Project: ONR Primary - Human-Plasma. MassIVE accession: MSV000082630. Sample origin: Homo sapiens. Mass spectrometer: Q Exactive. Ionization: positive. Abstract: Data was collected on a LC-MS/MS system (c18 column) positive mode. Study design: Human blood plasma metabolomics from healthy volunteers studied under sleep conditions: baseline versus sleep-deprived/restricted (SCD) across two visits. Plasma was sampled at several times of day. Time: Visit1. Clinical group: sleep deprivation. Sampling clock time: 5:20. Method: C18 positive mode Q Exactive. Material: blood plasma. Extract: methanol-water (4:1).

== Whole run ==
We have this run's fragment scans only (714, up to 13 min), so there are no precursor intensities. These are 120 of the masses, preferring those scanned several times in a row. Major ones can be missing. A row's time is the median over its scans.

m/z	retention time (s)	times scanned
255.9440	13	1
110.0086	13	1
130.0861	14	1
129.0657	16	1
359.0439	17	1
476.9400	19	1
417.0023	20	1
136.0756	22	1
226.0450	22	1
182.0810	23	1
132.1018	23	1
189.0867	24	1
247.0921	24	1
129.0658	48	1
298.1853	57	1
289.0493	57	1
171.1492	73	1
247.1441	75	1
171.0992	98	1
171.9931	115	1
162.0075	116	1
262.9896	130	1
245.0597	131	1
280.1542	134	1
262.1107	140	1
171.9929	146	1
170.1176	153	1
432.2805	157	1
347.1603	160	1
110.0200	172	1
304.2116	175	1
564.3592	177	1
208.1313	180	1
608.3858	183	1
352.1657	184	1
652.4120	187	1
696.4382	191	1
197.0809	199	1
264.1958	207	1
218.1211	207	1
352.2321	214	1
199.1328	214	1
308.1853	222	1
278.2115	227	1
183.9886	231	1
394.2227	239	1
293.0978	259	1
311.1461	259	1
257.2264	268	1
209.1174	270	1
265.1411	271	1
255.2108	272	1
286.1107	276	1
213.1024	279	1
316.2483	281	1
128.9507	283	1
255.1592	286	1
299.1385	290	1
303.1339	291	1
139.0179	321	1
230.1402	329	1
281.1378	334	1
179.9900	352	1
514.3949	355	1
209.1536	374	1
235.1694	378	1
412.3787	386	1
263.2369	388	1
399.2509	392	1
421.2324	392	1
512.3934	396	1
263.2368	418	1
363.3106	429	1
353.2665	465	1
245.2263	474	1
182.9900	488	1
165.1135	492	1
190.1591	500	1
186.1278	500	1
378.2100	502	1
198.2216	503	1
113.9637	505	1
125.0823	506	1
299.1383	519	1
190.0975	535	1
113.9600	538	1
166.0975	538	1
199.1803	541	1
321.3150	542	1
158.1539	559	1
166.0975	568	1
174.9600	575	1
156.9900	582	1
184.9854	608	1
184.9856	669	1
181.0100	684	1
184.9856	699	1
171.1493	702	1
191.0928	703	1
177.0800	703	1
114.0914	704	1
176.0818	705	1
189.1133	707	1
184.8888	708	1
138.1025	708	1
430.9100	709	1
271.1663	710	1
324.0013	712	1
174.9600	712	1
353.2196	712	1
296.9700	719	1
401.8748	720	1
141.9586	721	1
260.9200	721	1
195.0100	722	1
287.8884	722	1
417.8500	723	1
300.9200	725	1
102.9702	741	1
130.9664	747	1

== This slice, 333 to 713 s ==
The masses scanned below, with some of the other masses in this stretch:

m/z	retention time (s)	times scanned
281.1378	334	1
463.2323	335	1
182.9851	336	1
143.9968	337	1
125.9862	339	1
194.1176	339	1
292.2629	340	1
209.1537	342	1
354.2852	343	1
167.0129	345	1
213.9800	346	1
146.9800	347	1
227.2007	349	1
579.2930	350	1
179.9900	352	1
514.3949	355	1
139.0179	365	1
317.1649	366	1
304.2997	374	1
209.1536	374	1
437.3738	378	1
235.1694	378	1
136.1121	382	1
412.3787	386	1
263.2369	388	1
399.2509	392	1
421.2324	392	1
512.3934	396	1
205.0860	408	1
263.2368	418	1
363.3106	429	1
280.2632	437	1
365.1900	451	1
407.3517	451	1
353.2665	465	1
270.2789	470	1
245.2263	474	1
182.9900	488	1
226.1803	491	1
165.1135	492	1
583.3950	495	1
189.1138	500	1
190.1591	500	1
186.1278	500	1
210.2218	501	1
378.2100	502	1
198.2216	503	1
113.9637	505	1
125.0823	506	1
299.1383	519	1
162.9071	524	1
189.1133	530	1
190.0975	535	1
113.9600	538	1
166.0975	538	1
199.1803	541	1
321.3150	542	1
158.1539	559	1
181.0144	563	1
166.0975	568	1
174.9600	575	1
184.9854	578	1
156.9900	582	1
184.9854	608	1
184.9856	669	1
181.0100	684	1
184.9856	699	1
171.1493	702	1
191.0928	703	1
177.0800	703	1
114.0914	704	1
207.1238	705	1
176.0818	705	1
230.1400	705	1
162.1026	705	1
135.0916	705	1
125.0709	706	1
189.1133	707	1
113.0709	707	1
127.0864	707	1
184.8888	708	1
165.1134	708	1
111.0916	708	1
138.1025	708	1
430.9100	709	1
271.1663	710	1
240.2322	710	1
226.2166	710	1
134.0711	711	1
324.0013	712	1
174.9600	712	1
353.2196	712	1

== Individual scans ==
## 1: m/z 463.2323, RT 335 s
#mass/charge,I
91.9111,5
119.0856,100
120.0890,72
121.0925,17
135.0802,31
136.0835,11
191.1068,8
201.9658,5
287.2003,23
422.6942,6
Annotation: Neutral losses: C6H8O6 to 287.2003. Best ion formula, uncertain: C25H35O8+. This scan alone may not settle the call.

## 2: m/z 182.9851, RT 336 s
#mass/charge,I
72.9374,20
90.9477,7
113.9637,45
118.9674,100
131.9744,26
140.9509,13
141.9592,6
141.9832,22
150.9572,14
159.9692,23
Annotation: Likely inorganic or metal-containing ion.

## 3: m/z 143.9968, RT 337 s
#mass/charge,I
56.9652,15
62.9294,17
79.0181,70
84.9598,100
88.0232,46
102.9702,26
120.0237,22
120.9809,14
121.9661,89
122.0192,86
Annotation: By mass alone: 79.0181 C5H3O+. No confident formula. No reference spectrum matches.

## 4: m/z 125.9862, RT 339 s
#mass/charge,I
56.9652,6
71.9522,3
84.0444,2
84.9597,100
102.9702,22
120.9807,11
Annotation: Probably not a sample metabolite as such: calcium adduct ion, CaC3H4NO2+.

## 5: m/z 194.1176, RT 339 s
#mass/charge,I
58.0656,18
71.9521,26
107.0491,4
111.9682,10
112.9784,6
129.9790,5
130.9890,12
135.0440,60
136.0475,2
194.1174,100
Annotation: Neutral losses: C3H9N to 135.0440. Likely formula C11H16NO2 ([M]+, ion C11H16NO2+).
Ranked candidates for C11H16NO2 [M]+:
(4-carboxyphenyl)methyl-trimethylazanium, C[N+](C)(C)Cc1ccc(C(=O)O)cc1 (0.48)
(3-carboxyphenyl)methyl-trimethylazanium, C[N+](C)(C)Cc1cccc(C(=O)O)c1 (0.03)
other (0.49)

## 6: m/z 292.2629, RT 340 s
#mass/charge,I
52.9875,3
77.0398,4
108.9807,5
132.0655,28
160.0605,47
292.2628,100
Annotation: No confident formula. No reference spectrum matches.

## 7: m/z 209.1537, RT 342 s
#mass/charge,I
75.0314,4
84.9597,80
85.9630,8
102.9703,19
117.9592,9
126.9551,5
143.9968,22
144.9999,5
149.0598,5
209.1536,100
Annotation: Best ion formula, uncertain: C13H21O2+. This scan alone may not settle the call. Much of the strong signal is not assigned to this ion.

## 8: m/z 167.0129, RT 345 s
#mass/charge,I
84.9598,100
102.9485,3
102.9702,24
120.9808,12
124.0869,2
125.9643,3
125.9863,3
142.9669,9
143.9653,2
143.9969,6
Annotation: Likely inorganic or metal-containing ion.

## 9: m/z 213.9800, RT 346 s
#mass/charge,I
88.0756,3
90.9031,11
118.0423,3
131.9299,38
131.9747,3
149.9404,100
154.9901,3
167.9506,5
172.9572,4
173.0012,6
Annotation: Likely inorganic or metal-containing ion.

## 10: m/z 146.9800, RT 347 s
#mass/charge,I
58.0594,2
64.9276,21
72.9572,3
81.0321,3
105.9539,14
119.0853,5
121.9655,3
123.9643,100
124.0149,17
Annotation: Likely inorganic or metal-containing ion.

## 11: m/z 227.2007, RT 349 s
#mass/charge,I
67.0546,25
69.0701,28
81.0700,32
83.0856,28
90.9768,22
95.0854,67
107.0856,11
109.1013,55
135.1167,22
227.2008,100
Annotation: Likely formula C14H26O2 ([M+H]+, ion C14H27O2+).
Ranked candidates for C14H26O2 [M+H]+:
oxacyclopentadecan-8-one, O=C1CCCCCCCOCCCCCC1 (0.06)
14-hydroxytetradec-9-en-2-one, CC(=O)CCCCCCC=CCCCCO (0.05)
tetradeca-5,9-diene-1,14-diol, OCCCCC=CCCC=CCCCCO (0.04)
other (0.85)

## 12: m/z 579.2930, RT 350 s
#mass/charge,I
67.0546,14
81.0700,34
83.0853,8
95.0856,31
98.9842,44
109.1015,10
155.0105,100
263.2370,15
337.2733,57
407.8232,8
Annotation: Best ion formula, uncertain: C27H48O11P+. Likely class: Glycerophospholipids.

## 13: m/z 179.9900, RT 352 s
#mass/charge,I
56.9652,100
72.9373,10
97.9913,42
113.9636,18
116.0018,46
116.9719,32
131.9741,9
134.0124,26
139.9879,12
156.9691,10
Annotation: Likely inorganic or metal-containing ion.

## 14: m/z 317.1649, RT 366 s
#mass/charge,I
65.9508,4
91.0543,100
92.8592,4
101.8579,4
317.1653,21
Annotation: Likely formula C21H20N2O ([M+H]+, ion C21H21N2O+).

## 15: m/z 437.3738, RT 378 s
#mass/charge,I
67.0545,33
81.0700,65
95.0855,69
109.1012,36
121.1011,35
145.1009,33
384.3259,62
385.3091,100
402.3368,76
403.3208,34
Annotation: Neutral losses: H2O + NH3 to 402.3368. Best ion formula, uncertain: C26H49N2O3+. This scan alone may not settle the call.

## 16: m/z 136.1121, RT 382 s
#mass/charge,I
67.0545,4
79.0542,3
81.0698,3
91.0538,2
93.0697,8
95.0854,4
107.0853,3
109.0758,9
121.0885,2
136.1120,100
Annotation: Neutral losses: C2H7N to 91.0538. Ion formula C9H14N+; adduct and structure open.

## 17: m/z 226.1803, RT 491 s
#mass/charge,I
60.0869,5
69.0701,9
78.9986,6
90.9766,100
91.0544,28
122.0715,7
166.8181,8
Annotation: Best ion formula, uncertain: C13H24NO2+. This scan alone may not settle the call. Much of the strong signal is not assigned to this ion.

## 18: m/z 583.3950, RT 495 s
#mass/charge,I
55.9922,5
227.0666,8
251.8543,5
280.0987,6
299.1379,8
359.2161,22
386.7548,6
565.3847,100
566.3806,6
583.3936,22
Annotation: Neutral losses: H2O to 565.3847. Candidate ion formulas, none certain: C31H55N2O8+ 0.84. Top candidate: [M+H]+ of C31H54N2O8. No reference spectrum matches.

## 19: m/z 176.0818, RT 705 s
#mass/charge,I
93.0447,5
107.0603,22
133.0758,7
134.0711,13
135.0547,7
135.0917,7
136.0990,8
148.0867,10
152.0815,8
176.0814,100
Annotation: Ion formula C9H10N3O+; adduct and structure open.

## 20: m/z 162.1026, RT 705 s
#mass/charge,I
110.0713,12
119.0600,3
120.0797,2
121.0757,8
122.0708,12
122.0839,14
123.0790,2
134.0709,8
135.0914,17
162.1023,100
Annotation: Ion formula C9H12N3+; adduct and structure open.

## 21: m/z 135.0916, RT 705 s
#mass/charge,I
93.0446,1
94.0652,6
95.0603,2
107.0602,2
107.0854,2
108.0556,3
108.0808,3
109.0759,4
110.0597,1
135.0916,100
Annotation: Ion formula C8H11N2+; adduct and structure open.

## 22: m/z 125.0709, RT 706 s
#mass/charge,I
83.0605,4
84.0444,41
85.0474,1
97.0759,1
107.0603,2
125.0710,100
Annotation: Ion formula C6H9N2O+; adduct and structure open.

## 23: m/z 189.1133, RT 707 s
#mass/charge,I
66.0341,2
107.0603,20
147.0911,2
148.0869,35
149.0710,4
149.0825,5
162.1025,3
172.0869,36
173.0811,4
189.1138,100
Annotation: Ion formula C10H13N4+; adduct and structure open. May be an in-source fragment.

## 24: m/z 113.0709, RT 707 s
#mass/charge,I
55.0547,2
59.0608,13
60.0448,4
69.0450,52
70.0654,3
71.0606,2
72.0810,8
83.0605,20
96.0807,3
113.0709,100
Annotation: Ion formula C5H9N2O+; adduct and structure open.

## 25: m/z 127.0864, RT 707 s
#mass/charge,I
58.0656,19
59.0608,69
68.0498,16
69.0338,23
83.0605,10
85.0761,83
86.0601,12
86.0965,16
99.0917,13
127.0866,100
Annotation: Ion formula C6H11N2O+; adduct and structure open.

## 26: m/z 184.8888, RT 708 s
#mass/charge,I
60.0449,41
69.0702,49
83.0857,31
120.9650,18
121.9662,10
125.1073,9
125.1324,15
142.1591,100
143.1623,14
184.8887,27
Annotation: No confident formula. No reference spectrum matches.

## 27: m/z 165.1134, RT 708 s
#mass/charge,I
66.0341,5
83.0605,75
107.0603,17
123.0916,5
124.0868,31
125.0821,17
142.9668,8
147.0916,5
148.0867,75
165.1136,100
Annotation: Ion formula C8H13N4+; adduct and structure open.

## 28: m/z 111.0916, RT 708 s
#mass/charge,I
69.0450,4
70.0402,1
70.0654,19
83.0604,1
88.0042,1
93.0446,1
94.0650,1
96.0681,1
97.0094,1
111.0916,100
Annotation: Ion formula C6H11N2+; adduct and structure open.

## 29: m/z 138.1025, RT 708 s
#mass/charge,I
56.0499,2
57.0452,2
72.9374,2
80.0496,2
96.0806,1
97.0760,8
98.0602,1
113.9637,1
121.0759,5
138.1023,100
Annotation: Ion formula C7H12N3+; adduct and structure open.

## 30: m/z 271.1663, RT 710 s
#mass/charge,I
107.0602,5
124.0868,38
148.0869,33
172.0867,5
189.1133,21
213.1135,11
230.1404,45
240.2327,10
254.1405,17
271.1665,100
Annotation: Best ion formula, uncertain: C14H19N6+.

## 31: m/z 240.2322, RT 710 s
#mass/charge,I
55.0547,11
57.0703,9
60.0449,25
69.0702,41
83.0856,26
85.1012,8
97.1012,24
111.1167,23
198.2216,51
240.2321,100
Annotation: Ion formula C15H30NO+; adduct and structure open.

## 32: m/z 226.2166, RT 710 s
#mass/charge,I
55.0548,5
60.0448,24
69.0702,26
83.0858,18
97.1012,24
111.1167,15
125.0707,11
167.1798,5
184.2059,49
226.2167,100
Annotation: Ion formula C14H28NO+; adduct and structure open.

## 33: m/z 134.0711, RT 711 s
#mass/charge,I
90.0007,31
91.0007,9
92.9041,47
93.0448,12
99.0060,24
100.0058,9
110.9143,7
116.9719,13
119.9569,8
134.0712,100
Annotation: Best ion formula, uncertain: C7H8N3+. This scan alone may not settle the call.

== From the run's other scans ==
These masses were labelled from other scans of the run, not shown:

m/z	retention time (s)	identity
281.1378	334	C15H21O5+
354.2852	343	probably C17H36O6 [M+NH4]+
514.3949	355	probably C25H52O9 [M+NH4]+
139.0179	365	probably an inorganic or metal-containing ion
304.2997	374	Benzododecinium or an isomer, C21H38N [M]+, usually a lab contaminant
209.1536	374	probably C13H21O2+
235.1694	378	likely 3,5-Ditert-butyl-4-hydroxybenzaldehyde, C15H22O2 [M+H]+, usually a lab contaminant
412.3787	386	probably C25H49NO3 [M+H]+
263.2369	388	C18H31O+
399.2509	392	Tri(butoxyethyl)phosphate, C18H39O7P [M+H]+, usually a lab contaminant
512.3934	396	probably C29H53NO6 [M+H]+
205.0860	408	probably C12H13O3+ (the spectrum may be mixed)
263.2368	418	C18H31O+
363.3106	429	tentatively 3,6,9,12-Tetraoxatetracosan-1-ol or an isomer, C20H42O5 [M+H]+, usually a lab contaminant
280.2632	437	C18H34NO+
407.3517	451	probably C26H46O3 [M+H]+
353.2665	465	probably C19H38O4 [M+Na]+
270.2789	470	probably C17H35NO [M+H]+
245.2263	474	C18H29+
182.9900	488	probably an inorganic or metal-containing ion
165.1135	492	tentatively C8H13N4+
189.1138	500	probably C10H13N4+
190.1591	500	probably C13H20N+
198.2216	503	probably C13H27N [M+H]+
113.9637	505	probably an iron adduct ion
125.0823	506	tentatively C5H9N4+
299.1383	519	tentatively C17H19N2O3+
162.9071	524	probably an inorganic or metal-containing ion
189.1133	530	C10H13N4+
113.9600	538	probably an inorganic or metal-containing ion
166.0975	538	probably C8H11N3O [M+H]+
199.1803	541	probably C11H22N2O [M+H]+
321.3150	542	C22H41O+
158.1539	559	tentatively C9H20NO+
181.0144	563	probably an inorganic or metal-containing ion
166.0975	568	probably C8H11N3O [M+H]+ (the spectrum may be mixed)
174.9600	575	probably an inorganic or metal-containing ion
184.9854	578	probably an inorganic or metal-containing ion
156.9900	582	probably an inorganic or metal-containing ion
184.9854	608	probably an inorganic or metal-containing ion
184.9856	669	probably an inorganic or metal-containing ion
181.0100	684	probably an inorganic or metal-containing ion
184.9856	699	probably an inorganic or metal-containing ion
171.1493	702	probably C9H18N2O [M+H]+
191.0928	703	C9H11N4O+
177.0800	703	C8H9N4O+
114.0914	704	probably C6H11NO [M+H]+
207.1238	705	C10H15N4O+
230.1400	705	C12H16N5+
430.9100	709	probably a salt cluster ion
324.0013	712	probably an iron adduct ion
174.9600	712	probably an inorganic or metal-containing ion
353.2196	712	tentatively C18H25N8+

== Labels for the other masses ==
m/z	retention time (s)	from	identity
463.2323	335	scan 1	tentatively C25H35O8+
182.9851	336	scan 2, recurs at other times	probably an inorganic or metal-containing ion (perhaps background, or a peak's tail)
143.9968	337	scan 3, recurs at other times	unassigned (perhaps background, or a peak's tail)
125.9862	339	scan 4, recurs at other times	probably a calcium adduct ion (perhaps background, or a peak's tail)
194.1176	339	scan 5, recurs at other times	probably C11H16NO2 [M]+ (perhaps background, or a peak's tail)
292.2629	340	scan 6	unassigned
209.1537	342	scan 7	tentatively C13H21O2+ (the spectrum may be mixed)
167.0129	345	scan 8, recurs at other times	probably an inorganic or metal-containing ion (perhaps background, or a peak's tail)
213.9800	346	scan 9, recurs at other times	probably an inorganic or metal-containing ion (perhaps background, or a peak's tail)
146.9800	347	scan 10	probably an inorganic or metal-containing ion
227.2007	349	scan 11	probably C14H26O2 [M+H]+
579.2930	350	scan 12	tentatively C27H48O11P+
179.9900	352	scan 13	probably an inorganic or metal-containing ion
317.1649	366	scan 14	probably C21H20N2O [M+H]+
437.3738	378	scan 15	tentatively C26H49N2O3+
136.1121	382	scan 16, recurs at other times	C9H14N+ (perhaps background, or a peak's tail)
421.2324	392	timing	probably [M+Na]+ of the molecule that gives 399.2509 (Tri(butoxyethyl)phosphate), usually a lab contaminant
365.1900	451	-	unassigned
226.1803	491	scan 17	tentatively C13H24NO2+ (the spectrum may be mixed)
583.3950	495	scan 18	unassigned
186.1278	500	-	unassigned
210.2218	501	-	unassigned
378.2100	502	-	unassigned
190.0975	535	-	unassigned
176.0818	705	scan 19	C9H10N3O+
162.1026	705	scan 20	C9H12N3+
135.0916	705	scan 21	C8H11N2+
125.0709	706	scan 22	C6H9N2O+
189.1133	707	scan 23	C10H13N4+
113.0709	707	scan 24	C5H9N2O+
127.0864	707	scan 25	C6H11N2O+
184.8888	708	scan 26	unassigned
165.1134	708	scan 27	C8H13N4+
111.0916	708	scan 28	C6H11N2+
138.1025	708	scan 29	C7H12N3+
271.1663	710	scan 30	tentatively C14H19N6+
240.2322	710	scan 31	C15H30NO+
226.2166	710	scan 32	C14H28NO+
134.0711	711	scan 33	tentatively C7H8N3+

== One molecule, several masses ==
- At 392 s, 2 masses probably come from one molecule, Tri(butoxyethyl)phosphate (C18H39O7P), usually a lab contaminant: 399.2509 [M+H]+ and 421.2324 [M+Na]+.